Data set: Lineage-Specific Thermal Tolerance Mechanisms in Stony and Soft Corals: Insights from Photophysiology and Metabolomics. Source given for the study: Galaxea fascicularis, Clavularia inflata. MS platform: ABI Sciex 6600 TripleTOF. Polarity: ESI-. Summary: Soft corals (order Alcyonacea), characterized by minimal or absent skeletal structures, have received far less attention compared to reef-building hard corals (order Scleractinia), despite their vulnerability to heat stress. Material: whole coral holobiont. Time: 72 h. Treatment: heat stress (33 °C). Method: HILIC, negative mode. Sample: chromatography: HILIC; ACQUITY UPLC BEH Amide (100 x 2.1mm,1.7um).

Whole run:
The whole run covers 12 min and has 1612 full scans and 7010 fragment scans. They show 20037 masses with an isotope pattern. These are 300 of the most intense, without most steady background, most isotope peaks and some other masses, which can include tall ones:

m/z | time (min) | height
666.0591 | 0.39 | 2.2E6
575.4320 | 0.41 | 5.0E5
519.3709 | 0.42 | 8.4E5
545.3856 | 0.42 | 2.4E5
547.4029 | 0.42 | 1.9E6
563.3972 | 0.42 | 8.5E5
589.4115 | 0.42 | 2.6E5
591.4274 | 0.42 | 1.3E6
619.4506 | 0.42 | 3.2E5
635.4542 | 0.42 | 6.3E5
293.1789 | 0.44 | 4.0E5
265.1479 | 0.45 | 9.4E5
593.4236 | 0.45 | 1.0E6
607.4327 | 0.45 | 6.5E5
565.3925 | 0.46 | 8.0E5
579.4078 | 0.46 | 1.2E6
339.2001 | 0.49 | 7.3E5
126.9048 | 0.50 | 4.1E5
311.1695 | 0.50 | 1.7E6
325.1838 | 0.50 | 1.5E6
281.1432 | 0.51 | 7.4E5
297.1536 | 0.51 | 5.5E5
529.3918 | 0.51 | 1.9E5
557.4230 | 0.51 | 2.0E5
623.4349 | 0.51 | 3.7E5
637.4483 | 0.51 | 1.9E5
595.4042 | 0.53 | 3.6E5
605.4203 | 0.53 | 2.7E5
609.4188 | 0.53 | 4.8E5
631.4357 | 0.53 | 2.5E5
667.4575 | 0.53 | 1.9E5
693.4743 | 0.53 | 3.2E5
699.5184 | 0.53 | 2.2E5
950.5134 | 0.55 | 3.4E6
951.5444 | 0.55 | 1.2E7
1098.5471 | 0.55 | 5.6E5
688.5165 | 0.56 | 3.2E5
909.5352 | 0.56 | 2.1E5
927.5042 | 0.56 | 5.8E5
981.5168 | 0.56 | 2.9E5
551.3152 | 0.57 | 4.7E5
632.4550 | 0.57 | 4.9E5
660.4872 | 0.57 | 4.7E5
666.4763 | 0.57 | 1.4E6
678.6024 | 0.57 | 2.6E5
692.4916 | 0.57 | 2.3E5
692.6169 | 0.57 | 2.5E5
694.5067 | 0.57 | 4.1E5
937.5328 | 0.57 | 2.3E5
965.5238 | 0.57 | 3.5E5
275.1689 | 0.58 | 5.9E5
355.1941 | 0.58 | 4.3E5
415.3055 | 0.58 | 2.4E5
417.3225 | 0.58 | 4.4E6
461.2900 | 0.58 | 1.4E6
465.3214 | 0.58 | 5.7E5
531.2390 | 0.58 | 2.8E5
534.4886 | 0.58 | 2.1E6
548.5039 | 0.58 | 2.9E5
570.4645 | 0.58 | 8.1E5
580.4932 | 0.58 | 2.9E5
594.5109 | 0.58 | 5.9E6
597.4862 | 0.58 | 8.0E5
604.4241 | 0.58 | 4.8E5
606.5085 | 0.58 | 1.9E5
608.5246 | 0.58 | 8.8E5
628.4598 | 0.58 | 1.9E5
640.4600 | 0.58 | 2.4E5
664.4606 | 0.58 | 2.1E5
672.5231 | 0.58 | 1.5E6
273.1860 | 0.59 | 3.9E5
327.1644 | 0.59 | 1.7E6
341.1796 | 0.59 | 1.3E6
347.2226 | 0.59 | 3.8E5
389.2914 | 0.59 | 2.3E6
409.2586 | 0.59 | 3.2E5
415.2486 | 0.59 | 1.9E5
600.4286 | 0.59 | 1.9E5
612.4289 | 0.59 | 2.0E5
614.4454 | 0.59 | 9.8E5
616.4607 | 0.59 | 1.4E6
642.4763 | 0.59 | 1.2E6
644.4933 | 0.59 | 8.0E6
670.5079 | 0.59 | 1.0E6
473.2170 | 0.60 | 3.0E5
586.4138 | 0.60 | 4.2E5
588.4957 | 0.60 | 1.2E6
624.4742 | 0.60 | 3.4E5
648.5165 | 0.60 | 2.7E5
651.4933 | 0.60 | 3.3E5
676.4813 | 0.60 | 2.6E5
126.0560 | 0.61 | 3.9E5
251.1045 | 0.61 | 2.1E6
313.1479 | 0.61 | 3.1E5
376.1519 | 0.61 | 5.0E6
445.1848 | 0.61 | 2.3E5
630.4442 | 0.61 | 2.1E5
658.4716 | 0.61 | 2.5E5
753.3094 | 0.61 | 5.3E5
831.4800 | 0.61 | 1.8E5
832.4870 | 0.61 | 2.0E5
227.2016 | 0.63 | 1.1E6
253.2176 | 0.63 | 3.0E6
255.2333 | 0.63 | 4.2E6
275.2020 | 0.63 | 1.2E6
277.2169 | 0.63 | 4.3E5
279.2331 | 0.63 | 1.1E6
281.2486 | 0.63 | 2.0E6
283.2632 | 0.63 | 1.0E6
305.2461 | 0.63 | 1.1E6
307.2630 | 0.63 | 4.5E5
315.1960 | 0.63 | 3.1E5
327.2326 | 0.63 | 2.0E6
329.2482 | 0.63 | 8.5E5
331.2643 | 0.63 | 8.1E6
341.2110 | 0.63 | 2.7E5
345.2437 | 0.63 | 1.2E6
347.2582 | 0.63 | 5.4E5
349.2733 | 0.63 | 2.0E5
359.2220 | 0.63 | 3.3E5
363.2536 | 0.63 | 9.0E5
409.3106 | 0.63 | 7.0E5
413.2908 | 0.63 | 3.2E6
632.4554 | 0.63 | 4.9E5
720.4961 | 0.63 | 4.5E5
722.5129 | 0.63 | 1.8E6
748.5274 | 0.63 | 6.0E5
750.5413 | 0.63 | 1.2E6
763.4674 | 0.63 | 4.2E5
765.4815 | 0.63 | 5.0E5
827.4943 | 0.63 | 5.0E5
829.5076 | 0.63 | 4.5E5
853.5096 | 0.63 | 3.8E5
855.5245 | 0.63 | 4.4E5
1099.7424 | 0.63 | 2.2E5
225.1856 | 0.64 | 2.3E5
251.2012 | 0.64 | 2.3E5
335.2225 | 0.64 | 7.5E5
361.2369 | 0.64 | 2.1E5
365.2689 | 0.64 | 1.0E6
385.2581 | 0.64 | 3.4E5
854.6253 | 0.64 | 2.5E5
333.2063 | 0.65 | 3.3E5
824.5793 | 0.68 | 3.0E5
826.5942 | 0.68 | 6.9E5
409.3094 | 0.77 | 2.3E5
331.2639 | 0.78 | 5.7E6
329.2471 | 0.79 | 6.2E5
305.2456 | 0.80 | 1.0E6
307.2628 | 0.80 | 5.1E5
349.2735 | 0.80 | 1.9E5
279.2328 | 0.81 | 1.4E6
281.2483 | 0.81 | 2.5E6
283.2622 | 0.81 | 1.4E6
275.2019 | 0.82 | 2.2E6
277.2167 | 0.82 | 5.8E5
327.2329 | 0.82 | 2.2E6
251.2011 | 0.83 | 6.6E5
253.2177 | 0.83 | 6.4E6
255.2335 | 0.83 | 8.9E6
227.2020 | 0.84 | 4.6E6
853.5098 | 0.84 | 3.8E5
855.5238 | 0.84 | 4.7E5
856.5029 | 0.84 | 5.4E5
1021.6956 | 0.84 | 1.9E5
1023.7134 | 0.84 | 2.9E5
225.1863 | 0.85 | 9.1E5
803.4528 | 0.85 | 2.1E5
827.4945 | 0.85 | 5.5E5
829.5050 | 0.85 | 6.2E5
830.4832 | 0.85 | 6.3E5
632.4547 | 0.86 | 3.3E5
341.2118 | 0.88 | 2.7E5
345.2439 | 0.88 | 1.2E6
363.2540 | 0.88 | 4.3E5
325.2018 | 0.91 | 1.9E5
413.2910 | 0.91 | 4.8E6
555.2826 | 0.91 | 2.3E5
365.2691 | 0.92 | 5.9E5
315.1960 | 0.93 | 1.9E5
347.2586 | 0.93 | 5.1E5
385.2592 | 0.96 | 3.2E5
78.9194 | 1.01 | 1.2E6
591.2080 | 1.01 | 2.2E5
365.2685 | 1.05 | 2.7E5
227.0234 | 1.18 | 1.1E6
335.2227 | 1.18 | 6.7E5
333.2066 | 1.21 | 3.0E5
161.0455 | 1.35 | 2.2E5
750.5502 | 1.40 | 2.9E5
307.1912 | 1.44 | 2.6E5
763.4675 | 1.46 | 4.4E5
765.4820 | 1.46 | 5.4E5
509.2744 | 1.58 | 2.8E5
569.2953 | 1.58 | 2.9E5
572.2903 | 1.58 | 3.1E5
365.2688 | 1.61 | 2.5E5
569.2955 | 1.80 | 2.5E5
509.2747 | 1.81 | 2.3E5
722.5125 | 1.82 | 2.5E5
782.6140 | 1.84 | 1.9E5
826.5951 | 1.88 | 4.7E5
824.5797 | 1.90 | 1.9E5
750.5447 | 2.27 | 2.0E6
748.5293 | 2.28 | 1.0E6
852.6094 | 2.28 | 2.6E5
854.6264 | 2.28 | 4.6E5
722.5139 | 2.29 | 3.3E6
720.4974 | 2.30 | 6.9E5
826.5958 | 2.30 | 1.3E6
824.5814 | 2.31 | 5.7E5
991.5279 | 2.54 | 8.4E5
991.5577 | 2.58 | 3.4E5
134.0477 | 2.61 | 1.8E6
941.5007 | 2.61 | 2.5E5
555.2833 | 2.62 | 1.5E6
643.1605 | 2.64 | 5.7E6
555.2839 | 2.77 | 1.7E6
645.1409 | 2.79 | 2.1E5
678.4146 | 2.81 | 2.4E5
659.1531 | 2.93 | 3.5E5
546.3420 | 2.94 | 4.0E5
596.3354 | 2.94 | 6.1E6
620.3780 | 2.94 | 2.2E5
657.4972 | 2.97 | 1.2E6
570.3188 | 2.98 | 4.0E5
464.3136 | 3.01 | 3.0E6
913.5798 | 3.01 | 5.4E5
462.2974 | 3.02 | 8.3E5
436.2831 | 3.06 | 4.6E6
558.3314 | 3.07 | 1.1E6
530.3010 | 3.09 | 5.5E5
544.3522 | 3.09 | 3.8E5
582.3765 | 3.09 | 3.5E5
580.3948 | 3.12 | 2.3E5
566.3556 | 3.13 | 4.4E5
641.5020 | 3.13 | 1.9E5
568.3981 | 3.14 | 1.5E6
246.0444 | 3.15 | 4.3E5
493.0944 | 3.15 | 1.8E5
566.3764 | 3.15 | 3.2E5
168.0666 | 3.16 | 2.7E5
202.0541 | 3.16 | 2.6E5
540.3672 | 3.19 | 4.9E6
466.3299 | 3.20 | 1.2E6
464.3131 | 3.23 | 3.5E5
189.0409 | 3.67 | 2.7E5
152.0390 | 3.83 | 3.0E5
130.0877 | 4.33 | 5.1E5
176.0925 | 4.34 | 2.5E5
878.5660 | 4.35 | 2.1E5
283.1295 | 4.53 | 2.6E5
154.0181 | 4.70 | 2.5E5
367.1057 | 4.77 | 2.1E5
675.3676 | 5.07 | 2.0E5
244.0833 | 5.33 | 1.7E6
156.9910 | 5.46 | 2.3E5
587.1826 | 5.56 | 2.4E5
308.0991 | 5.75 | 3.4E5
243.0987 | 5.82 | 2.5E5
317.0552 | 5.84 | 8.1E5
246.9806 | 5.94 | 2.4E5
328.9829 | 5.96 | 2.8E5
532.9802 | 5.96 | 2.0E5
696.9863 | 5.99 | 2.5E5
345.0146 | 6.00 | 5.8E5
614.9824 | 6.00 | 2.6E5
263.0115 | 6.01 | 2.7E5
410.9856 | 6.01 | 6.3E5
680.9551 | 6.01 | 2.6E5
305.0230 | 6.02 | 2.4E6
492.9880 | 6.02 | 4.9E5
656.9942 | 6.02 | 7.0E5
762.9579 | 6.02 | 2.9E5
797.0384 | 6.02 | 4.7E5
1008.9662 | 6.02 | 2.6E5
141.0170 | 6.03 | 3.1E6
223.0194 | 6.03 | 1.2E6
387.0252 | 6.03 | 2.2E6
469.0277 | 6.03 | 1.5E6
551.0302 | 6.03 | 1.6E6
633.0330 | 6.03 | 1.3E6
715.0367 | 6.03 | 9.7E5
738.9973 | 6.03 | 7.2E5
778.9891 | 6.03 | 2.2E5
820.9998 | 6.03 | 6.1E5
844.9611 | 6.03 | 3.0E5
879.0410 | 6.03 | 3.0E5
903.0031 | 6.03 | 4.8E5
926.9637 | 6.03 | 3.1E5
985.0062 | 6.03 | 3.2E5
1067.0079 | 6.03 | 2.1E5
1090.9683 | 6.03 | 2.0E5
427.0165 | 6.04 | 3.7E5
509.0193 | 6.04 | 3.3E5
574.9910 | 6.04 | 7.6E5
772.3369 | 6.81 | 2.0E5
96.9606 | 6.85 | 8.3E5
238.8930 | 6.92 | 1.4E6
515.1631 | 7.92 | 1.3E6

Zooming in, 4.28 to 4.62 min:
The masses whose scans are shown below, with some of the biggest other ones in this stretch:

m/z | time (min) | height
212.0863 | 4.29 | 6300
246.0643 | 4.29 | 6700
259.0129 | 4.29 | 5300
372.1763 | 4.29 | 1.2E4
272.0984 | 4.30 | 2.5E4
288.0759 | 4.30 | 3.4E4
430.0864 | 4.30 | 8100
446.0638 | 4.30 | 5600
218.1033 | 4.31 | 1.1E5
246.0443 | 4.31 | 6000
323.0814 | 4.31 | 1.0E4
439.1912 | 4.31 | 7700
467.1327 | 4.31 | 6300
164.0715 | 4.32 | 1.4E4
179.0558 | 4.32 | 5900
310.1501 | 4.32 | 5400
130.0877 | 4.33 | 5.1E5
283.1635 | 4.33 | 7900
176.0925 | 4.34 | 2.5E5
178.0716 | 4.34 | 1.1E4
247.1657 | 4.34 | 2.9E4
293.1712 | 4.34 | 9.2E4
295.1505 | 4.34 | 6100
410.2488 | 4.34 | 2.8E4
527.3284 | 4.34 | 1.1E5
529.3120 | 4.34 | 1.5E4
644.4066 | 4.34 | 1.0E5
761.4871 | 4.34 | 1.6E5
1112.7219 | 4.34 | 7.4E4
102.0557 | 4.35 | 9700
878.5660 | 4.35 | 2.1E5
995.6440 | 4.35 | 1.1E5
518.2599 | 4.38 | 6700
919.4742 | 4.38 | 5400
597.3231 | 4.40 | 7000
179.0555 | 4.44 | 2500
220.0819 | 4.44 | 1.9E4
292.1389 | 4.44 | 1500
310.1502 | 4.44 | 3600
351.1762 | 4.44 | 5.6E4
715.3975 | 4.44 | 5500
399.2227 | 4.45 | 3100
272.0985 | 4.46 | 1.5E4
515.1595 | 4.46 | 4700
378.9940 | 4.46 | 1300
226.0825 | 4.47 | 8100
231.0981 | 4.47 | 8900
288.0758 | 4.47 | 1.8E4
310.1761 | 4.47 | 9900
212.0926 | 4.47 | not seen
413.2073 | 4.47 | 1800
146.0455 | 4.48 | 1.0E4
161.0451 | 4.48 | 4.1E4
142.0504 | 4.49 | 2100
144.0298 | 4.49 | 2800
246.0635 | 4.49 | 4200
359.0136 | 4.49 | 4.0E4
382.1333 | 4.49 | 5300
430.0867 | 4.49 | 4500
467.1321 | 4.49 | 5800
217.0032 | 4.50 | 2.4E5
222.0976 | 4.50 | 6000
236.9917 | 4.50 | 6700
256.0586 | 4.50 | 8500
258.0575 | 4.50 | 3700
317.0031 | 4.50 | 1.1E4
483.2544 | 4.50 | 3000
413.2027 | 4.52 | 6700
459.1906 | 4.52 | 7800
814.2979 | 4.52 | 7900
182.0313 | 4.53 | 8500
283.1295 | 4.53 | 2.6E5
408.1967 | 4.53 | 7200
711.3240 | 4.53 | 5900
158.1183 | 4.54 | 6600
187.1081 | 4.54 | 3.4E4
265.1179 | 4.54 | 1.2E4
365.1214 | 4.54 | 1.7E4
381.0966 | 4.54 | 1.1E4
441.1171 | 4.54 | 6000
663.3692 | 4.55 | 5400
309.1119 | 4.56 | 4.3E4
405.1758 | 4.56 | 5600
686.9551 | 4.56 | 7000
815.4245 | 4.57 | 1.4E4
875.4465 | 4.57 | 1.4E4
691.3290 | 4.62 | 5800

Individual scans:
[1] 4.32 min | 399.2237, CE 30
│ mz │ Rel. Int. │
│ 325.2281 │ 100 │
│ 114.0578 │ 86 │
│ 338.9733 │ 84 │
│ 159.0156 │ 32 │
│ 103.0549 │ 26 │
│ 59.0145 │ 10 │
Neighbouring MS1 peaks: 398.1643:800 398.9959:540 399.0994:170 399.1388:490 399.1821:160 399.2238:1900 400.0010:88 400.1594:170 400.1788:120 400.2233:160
Ion formula C18H31N4O6-; adduct and structure open. This scan alone may not settle the call. Much of the strong signal is not assigned to this ion.

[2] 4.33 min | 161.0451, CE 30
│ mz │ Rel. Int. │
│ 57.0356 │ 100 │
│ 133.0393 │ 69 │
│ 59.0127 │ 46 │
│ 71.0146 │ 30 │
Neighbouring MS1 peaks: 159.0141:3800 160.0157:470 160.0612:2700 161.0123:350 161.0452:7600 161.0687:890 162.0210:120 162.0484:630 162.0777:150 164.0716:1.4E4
Likely formula C6H10O5 ([M-H]-, ion C6H9O5-).
Fragment ions: 57.0356: C3H5O- | 59.0127: C2H3O2- | 71.0146: C3H3O2- (loss of C3H6O3)
Possible structures for C6H10O5 [M-H]- (probability): 0.37 Meglutol, CC(O)(CC(=O)O)CC(=O)O | 0.09 5,5-dihydroxy-2-(hydroxymethyl)oxan-4-one, O=C1CC(CO)OCC1(O)O | 0.06 4-hydroxy-5-(hydroxymethyl)oxolane-2-carboxylic acid, O=C(O)C1CC(O)C(CO)O1 | 0.48 not listed

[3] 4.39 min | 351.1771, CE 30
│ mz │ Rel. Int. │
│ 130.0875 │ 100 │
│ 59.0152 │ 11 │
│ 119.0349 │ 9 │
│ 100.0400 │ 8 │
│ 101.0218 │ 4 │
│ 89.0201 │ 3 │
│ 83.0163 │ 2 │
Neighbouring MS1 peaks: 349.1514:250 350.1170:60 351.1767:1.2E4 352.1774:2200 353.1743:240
Best ion formula, uncertain: C14H27N2O8-.
Fragment ions: 100.0400: C4H6NO2- | 119.0349: C4H7O4- | 130.0875: C6H12NO2-

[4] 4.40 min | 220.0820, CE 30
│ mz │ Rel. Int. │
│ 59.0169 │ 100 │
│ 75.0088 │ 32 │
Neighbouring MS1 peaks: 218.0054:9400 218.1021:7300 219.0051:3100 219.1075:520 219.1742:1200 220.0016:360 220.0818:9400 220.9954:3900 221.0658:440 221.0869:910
Ion formula C8H14NO6-; adduct and structure open. This scan alone may not settle the call. Much of the strong signal is not assigned to this ion.

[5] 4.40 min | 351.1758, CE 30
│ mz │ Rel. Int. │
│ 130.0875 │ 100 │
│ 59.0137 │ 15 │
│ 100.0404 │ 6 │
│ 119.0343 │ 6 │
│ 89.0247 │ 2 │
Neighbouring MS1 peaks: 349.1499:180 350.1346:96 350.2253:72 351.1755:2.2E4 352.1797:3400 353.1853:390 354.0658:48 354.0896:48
Best ion formula, uncertain: C14H27N2O8-.
Fragment ions: 59.0137: C2H3O2- | 100.0404: C4H6NO2- | 119.0343: C4H7O4- | 130.0875: C6H12NO2-

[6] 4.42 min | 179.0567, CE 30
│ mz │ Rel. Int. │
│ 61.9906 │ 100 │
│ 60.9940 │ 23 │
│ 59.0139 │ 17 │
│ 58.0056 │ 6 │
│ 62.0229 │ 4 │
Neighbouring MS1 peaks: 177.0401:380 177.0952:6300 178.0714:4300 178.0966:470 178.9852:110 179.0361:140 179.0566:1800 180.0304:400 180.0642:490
Best ion formula, uncertain: C6H11O6-. Much of the strong signal is not assigned to this ion.

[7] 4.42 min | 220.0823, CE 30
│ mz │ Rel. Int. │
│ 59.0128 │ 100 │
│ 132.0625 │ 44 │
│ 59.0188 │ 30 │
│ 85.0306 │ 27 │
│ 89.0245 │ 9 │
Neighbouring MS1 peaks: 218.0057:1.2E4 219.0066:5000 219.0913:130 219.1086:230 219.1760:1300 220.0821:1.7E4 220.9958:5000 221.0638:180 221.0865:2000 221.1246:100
Likely formula C8H15NO6 ([M-H]-, ion C8H14NO6-).
Fragment ions: 59.0128: C2H3O2- | 85.0306: C4H5O2- | 89.0245: C3H5O3-
Possible structures for C8H15NO6 [M-H]- (probability): 0.14 N-Acetyl-D-Mannosamine, CC(=O)NC(C=O)C(O)C(O)C(O)CO | 0.86 not listed

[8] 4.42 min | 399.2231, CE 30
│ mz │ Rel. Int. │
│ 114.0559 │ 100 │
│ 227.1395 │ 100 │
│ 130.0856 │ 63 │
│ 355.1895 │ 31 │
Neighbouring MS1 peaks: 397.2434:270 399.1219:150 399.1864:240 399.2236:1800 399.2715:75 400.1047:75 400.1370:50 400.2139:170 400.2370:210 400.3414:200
Likely formula C18H32N4O6 ([M-H]-, ion C18H31N4O6-). This scan alone may not settle the call.
Fragment ions: 114.0559: C5H8NO2- | 227.1395: C11H19N2O3- | 355.1895: C17H27N2O6- (loss of CH4N2)

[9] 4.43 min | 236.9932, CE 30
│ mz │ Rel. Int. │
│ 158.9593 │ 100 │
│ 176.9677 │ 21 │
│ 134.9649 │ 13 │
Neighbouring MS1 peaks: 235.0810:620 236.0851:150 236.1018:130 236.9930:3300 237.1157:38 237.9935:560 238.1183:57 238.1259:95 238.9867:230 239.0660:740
Reads as inorganic or metal-containing ion.

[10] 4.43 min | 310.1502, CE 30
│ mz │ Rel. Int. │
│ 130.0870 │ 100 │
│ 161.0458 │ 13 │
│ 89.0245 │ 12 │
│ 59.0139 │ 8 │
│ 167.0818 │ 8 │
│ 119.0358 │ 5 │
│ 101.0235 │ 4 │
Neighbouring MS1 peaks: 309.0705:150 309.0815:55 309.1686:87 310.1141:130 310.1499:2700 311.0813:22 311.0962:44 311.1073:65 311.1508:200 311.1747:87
Best ion formula, uncertain: C12H24NO8-.
Fragment ions: 59.0139: C2H3O2- | 89.0245: C3H5O3- | 101.0235: C4H5O3- | 119.0358: C4H7O4- | 130.0870: C6H12NO2- | 161.0458: C6H9O5-

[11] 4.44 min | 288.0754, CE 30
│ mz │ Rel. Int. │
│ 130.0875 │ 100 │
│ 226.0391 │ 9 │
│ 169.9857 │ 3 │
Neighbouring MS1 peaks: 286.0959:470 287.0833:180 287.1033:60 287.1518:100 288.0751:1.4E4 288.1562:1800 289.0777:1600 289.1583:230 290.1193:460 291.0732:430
Ranked ion formulas (unconfirmed): C8H20NO6P2-, score 0.54. The first would be C8H21NO6P2 as [M-H]-. If C8H20NO6P2-: assigned product ions: 226.0391 C6H14NO4P2-, 130.0875 C6H12NO2-. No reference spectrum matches.

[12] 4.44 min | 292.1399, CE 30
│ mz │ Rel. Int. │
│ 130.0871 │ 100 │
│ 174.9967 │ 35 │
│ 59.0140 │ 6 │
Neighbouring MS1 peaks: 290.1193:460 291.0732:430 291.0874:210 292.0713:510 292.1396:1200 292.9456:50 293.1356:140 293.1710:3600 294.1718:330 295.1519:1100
Likely formula C12H23NO7 ([M-H]-, ion C12H22NO7-).
Fragment ions: 59.0140: C2H3O2- | 130.0871: C6H12NO2-
Possible structures for C12H23NO7 [M-H]- (probability): 0.15 CCC(C)C(N)C(=O)OCC1OC(O)C(O)C(O)C1O | 0.04 CC(C)CC(N)C(=O)OC1C(O)C(O)OC(CO)C1O | 0.04 CC(C)CC(N)C(=O)OCC1OC(O)C(O)C(O)C1O | 0.77 not listed

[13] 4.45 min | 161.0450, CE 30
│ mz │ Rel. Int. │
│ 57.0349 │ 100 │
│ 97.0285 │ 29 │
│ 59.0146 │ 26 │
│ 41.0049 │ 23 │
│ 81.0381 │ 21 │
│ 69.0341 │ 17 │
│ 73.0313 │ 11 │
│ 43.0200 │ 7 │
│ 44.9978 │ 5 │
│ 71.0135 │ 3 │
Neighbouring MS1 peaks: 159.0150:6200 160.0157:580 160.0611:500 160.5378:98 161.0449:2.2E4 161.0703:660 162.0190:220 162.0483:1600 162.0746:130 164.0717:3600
Likely formula C6H10O5 ([M-H]-, ion C6H9O5-).
Fragment ions: 43.0200: C2H3O- | 44.9978: CHO2- | 57.0349: C3H5O- | 59.0146: C2H3O2- | 69.0341: C4H5O- (loss of C2H4O4) | 97.0285: C5H5O2- (loss of CH2O2 + H2O)
Possible structures for C6H10O5 [M-H]- (probability): 0.07 5,6-dihydroxy-2-oxohexanoic acid, O=C(O)C(=O)CCC(O)CO | 0.04 1,6-anhydro-b-glucose, OC1C2COC(O2)C(O)C1O | 0.03 3-hydroxy-5-(hydroxymethyl)oxolane-3-carboxylic acid, O=C(O)C1(O)COC(CO)C1 | 0.86 not listed

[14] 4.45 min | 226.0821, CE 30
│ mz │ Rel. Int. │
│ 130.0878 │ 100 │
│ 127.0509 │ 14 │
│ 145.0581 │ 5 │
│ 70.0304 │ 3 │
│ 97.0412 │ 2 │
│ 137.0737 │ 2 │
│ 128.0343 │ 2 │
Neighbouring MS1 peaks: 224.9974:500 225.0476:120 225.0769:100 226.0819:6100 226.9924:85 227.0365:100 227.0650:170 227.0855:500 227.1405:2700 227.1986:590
Ranked ion formulas (unconfirmed): C9H12N3O4-, score 0.87. The first would be C9H13N3O4 as [M-H]-. If C9H12N3O4-: fragment formulas: 130.0878 C6H12NO2-, 127.0509 C5H7N2O2-. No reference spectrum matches.

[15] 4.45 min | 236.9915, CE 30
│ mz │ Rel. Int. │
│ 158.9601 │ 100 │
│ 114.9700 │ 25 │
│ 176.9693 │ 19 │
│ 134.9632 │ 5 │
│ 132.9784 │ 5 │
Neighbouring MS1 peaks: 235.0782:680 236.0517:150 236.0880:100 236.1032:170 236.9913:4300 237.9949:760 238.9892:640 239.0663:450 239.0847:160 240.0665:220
Reads as inorganic or metal-containing ion.

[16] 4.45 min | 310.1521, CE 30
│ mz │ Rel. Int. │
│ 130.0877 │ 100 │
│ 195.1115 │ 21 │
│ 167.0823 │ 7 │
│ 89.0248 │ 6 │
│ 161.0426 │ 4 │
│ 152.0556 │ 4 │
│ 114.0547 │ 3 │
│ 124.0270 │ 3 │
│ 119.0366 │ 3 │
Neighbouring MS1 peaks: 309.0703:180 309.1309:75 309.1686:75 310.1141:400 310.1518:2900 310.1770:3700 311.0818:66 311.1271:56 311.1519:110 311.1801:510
Best ion formula, uncertain: C12H24NO8-. The spectrum may be mixed.
Fragment ions: 89.0248: C3H5O3- | 130.0877: C6H12NO2-

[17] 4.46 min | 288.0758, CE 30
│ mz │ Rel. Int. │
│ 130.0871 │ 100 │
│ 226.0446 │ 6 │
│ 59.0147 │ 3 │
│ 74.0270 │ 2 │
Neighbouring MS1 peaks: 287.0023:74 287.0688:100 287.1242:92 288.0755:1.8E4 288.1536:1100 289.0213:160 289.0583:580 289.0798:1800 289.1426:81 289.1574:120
Formula: undetermined. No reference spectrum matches.

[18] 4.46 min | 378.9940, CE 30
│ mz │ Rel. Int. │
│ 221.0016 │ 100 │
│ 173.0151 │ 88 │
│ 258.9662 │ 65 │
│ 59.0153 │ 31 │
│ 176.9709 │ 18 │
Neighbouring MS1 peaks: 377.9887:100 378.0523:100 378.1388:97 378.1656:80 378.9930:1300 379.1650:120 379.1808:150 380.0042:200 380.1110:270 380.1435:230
Reads as inorganic or metal-containing ion. This scan alone may not settle the call.

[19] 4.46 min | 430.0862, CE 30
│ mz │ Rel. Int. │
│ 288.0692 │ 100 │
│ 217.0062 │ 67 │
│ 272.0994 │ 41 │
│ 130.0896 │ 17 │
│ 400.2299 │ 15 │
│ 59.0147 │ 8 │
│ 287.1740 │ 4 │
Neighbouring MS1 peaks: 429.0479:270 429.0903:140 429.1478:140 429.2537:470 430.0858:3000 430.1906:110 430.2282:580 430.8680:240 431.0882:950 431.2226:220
By mass alone: 59.0147 C2H3O2-. Ranked ion formulas (unconfirmed): C12H21N3O12P-, score 0.26. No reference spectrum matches.

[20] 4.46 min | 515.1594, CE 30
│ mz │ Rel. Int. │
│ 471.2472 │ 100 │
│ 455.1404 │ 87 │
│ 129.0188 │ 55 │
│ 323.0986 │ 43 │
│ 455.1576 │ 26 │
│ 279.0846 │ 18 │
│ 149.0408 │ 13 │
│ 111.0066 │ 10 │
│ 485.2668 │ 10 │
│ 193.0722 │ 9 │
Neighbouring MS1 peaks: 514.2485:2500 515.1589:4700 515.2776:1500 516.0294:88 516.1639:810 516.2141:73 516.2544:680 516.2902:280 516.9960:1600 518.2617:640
Neutral losses: C2H4O2 to 455.1404. Formula: undetermined. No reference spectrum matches.

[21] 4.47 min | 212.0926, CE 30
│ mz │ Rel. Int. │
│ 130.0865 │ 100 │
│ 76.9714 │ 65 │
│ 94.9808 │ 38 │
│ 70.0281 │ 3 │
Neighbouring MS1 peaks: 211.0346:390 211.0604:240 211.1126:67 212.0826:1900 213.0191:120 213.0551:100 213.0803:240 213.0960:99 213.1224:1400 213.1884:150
Likely formula C10H15NO4 ([M-H]-, ion C10H14NO4-). Much of the strong signal is not assigned to this ion.

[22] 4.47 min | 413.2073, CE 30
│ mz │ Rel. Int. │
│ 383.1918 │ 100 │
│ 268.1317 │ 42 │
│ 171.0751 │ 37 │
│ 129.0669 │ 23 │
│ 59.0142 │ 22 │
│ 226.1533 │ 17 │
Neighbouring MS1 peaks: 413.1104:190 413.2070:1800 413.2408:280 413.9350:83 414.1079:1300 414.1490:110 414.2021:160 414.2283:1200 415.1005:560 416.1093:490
Best ion formula, uncertain: C23H29N2O5-.

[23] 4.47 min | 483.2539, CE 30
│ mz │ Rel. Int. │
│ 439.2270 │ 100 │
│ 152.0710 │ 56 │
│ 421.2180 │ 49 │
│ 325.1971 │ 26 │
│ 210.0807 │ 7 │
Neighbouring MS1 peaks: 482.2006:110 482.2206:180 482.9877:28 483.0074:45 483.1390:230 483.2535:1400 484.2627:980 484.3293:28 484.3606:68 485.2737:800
Ranked ion formulas (unconfirmed): C20H39N2O11-, score 0.18. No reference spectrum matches.

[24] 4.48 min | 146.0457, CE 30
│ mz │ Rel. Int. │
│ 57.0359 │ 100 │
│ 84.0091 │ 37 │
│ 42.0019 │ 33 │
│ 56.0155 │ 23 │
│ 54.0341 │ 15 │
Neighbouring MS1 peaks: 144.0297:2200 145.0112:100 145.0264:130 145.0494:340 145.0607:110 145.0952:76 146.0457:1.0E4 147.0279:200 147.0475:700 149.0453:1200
Ion formula C5H8NO4-; adduct and structure open. This scan alone may not settle the call.

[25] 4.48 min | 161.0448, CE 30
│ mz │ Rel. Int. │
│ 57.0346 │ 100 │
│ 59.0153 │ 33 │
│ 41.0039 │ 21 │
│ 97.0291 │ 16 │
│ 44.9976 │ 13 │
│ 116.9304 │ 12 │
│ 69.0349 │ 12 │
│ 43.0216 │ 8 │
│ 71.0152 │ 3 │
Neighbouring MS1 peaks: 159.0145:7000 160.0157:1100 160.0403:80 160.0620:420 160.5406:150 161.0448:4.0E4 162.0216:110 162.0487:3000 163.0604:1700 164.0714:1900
Likely formula C6H10O5 ([M-H]-, ion C6H9O5-).
Fragment ions: 41.0039: C2HO- | 44.9976: CHO2- | 57.0346: C3H5O- | 69.0349: C4H5O- (loss of C2H4O4) | 97.0291: C5H5O2- (loss of CH2O2 + H2O)
Possible structures for C6H10O5 [M-H]- (probability): 0.07 5,6-dihydroxy-2-oxohexanoic acid, O=C(O)C(=O)CCC(O)CO | 0.04 1,6-anhydro-b-glucose, OC1C2COC(O2)C(O)C1O | 0.03 3-hydroxy-5-(hydroxymethyl)oxolane-3-carboxylic acid, O=C(O)C1(O)COC(CO)C1 | 0.86 not listed

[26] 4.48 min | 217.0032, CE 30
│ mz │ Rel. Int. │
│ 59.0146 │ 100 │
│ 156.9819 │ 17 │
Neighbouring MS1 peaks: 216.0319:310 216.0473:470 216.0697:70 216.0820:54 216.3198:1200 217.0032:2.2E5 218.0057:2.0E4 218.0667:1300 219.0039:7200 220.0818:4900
Neutral losses: C2H4O2 to 156.9819. Ranked ion formulas (unconfirmed): C4H11O6P2-, score 0.52; C5H5N4O4S-, score 0.48. The first would be C4H12O6P2 as [M-H]-. If C4H11O6P2-: fragments: 156.9819 C2H7O4P2-, 59.0146 C2H3O2-. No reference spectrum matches.

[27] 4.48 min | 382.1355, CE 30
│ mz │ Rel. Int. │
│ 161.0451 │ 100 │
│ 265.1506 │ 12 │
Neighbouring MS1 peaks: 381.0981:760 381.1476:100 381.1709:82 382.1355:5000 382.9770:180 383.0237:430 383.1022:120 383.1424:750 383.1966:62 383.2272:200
Best ion formula, uncertain: C14H24NO11-.
Fragment ions: 161.0451: C6H9O5-
Possible structures for C14H25NO11 [M-H]- (probability): 0.13 Glycan Lacto-N-biose, CC(=O)NC1C(O)OC(CO)C(O)C1OC1OC(CO)C(O)C(O)C1O | 0.04 Gal.beta.1-4GlcNAc, CC(=O)NC1C(O)OC(CO)C(OC2OC(CO)C(O)C(O)C2O)C1O | 0.83 not listed

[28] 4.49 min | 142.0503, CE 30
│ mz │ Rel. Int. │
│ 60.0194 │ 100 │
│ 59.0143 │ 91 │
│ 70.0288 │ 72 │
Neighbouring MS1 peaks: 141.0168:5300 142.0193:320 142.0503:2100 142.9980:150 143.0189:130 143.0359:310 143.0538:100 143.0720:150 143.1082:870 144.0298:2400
Likely formula C6H9NO3 ([M-H]-, ion C6H8NO3-).
Fragment ions: 59.0143: C2H3O2- (loss of C4H5NO) | 70.0288: C3H4NO- (loss of C3H4O2)

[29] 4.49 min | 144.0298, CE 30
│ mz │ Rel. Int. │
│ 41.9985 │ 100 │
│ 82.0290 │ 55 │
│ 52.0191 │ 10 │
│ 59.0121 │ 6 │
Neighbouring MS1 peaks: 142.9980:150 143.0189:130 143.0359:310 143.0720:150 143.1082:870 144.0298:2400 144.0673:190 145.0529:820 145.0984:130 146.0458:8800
Best ion formula, uncertain: C5H6NO4-.
Fragment ions: 41.9985: CNO- | 52.0191: C3H2N- (loss of C2H4O4) | 82.0290: C4H4NO- (loss of CH2O3)

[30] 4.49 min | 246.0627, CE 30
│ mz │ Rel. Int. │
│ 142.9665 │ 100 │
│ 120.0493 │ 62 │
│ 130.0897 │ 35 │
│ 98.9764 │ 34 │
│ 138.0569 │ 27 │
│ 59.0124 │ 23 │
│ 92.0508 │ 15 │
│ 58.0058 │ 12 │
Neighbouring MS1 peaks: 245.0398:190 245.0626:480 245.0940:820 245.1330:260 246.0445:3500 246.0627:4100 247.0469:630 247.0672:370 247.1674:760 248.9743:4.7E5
By mass alone: 138.0569 C7H8NO2-. Formula: undetermined. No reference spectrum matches.

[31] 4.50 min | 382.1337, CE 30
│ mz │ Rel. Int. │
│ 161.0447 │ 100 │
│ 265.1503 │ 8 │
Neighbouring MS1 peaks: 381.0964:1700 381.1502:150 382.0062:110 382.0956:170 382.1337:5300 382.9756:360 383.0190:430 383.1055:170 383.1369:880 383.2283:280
Best ion formula, uncertain: C14H24NO11-.
Fragment ions: 161.0447: C6H9O5-
Possible structures for C14H25NO11 [M-H]- (probability): 0.13 Glycan Lacto-N-biose, CC(=O)NC1C(O)OC(CO)C(O)C1OC1OC(CO)C(O)C(O)C1O | 0.04 Gal.beta.1-4GlcNAc, CC(=O)NC1C(O)OC(CO)C(OC2OC(CO)C(O)C(O)C2O)C1O | 0.83 not listed

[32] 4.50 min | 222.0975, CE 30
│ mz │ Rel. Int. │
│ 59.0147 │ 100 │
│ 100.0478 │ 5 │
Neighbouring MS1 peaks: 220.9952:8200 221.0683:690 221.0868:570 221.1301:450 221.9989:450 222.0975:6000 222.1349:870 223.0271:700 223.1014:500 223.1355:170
Ion formula C8H16NO6-; adduct and structure open. This scan alone may not settle the call.
Fragment ions: 59.0147: C2H3O2-

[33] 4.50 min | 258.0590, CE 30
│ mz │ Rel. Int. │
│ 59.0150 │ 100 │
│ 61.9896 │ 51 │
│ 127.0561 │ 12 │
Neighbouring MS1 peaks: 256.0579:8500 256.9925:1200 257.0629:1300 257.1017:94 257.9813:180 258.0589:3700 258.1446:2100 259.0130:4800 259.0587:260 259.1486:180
Ion formula C8H11F3NO5-; adduct and structure open. This ion alone may not settle the call.
Fragment ions: 59.0150: C2H3O2- | 127.0561: C7H8FO-

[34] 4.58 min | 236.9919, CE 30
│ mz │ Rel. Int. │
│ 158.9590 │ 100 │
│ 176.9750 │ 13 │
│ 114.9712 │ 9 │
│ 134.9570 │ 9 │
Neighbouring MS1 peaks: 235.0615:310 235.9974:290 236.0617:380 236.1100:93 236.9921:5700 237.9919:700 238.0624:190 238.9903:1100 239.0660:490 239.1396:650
Reads as inorganic or metal-containing ion.

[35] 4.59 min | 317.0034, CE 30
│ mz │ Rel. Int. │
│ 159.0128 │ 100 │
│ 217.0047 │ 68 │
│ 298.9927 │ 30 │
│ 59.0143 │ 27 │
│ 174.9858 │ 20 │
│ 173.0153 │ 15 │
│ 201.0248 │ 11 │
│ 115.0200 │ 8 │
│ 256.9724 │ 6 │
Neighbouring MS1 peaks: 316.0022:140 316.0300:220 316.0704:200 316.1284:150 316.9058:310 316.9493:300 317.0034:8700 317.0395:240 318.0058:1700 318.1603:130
Neutral losses: H2O to 298.9927. By mass alone: 59.0143 C2H3O2-. Formula: undetermined. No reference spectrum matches.

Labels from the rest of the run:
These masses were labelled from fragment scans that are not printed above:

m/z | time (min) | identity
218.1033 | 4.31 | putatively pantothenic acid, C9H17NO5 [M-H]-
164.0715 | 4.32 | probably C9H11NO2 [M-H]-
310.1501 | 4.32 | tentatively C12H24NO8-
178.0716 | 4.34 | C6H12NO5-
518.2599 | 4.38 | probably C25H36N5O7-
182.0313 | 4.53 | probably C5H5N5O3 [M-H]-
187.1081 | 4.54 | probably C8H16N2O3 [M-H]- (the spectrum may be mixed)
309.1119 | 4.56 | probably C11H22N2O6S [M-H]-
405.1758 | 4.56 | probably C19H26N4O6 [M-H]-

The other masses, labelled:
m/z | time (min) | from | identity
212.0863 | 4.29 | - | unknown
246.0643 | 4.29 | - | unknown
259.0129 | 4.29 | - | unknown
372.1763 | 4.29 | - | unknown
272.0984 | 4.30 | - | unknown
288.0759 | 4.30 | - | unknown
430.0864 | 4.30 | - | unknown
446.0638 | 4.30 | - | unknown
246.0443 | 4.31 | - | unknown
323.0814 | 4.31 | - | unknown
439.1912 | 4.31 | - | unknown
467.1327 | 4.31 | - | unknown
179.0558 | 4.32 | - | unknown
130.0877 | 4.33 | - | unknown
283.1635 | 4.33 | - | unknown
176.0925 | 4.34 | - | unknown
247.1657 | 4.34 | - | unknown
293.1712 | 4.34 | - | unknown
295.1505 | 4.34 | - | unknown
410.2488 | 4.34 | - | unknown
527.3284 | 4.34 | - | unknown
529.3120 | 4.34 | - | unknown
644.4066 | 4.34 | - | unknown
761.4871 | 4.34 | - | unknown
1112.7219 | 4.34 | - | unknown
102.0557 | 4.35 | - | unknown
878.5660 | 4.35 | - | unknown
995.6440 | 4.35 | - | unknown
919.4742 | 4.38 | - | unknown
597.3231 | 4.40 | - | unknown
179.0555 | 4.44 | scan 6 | tentatively C6H11O6- (the spectrum may be mixed)
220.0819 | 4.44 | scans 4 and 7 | probably C8H15NO6 [M-H]-
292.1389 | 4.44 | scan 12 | probably C12H23NO7 [M-H]-
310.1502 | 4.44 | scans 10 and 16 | tentatively C12H24NO8-
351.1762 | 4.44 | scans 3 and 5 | tentatively C14H27N2O8-
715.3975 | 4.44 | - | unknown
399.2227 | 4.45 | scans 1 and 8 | probably C18H32N4O6 [M-H]-
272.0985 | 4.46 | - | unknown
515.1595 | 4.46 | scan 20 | unknown
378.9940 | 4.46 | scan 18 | probably an inorganic or metal-containing ion
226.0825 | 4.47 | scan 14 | unknown
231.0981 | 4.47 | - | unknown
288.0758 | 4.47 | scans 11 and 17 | unknown
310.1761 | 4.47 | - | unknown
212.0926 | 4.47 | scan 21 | probably C10H15NO4 [M-H]- (the spectrum may be mixed) (not in the survey scan, so doubtful)
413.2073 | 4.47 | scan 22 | tentatively C23H29N2O5-
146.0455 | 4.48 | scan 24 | probably C5H8NO4-
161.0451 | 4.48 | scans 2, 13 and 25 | probably C6H10O5 [M-H]-
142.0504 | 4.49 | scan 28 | probably C6H9NO3 [M-H]-
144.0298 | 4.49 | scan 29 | tentatively C5H6NO4-
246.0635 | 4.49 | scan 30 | unknown
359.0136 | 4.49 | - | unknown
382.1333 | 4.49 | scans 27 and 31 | tentatively C14H24NO11-
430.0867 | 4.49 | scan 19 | unknown
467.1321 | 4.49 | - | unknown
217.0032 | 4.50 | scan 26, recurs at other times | unknown (perhaps background, or a peak's tail)
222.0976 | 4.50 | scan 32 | probably C8H16NO6-
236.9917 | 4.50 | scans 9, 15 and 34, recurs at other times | probably an inorganic or metal-containing ion (perhaps background, or a peak's tail)
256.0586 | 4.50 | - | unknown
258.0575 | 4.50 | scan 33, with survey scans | probably an isotope peak of 256.0586, and not the ion that its scan alone suggests
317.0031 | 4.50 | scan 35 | unknown
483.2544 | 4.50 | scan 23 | unknown
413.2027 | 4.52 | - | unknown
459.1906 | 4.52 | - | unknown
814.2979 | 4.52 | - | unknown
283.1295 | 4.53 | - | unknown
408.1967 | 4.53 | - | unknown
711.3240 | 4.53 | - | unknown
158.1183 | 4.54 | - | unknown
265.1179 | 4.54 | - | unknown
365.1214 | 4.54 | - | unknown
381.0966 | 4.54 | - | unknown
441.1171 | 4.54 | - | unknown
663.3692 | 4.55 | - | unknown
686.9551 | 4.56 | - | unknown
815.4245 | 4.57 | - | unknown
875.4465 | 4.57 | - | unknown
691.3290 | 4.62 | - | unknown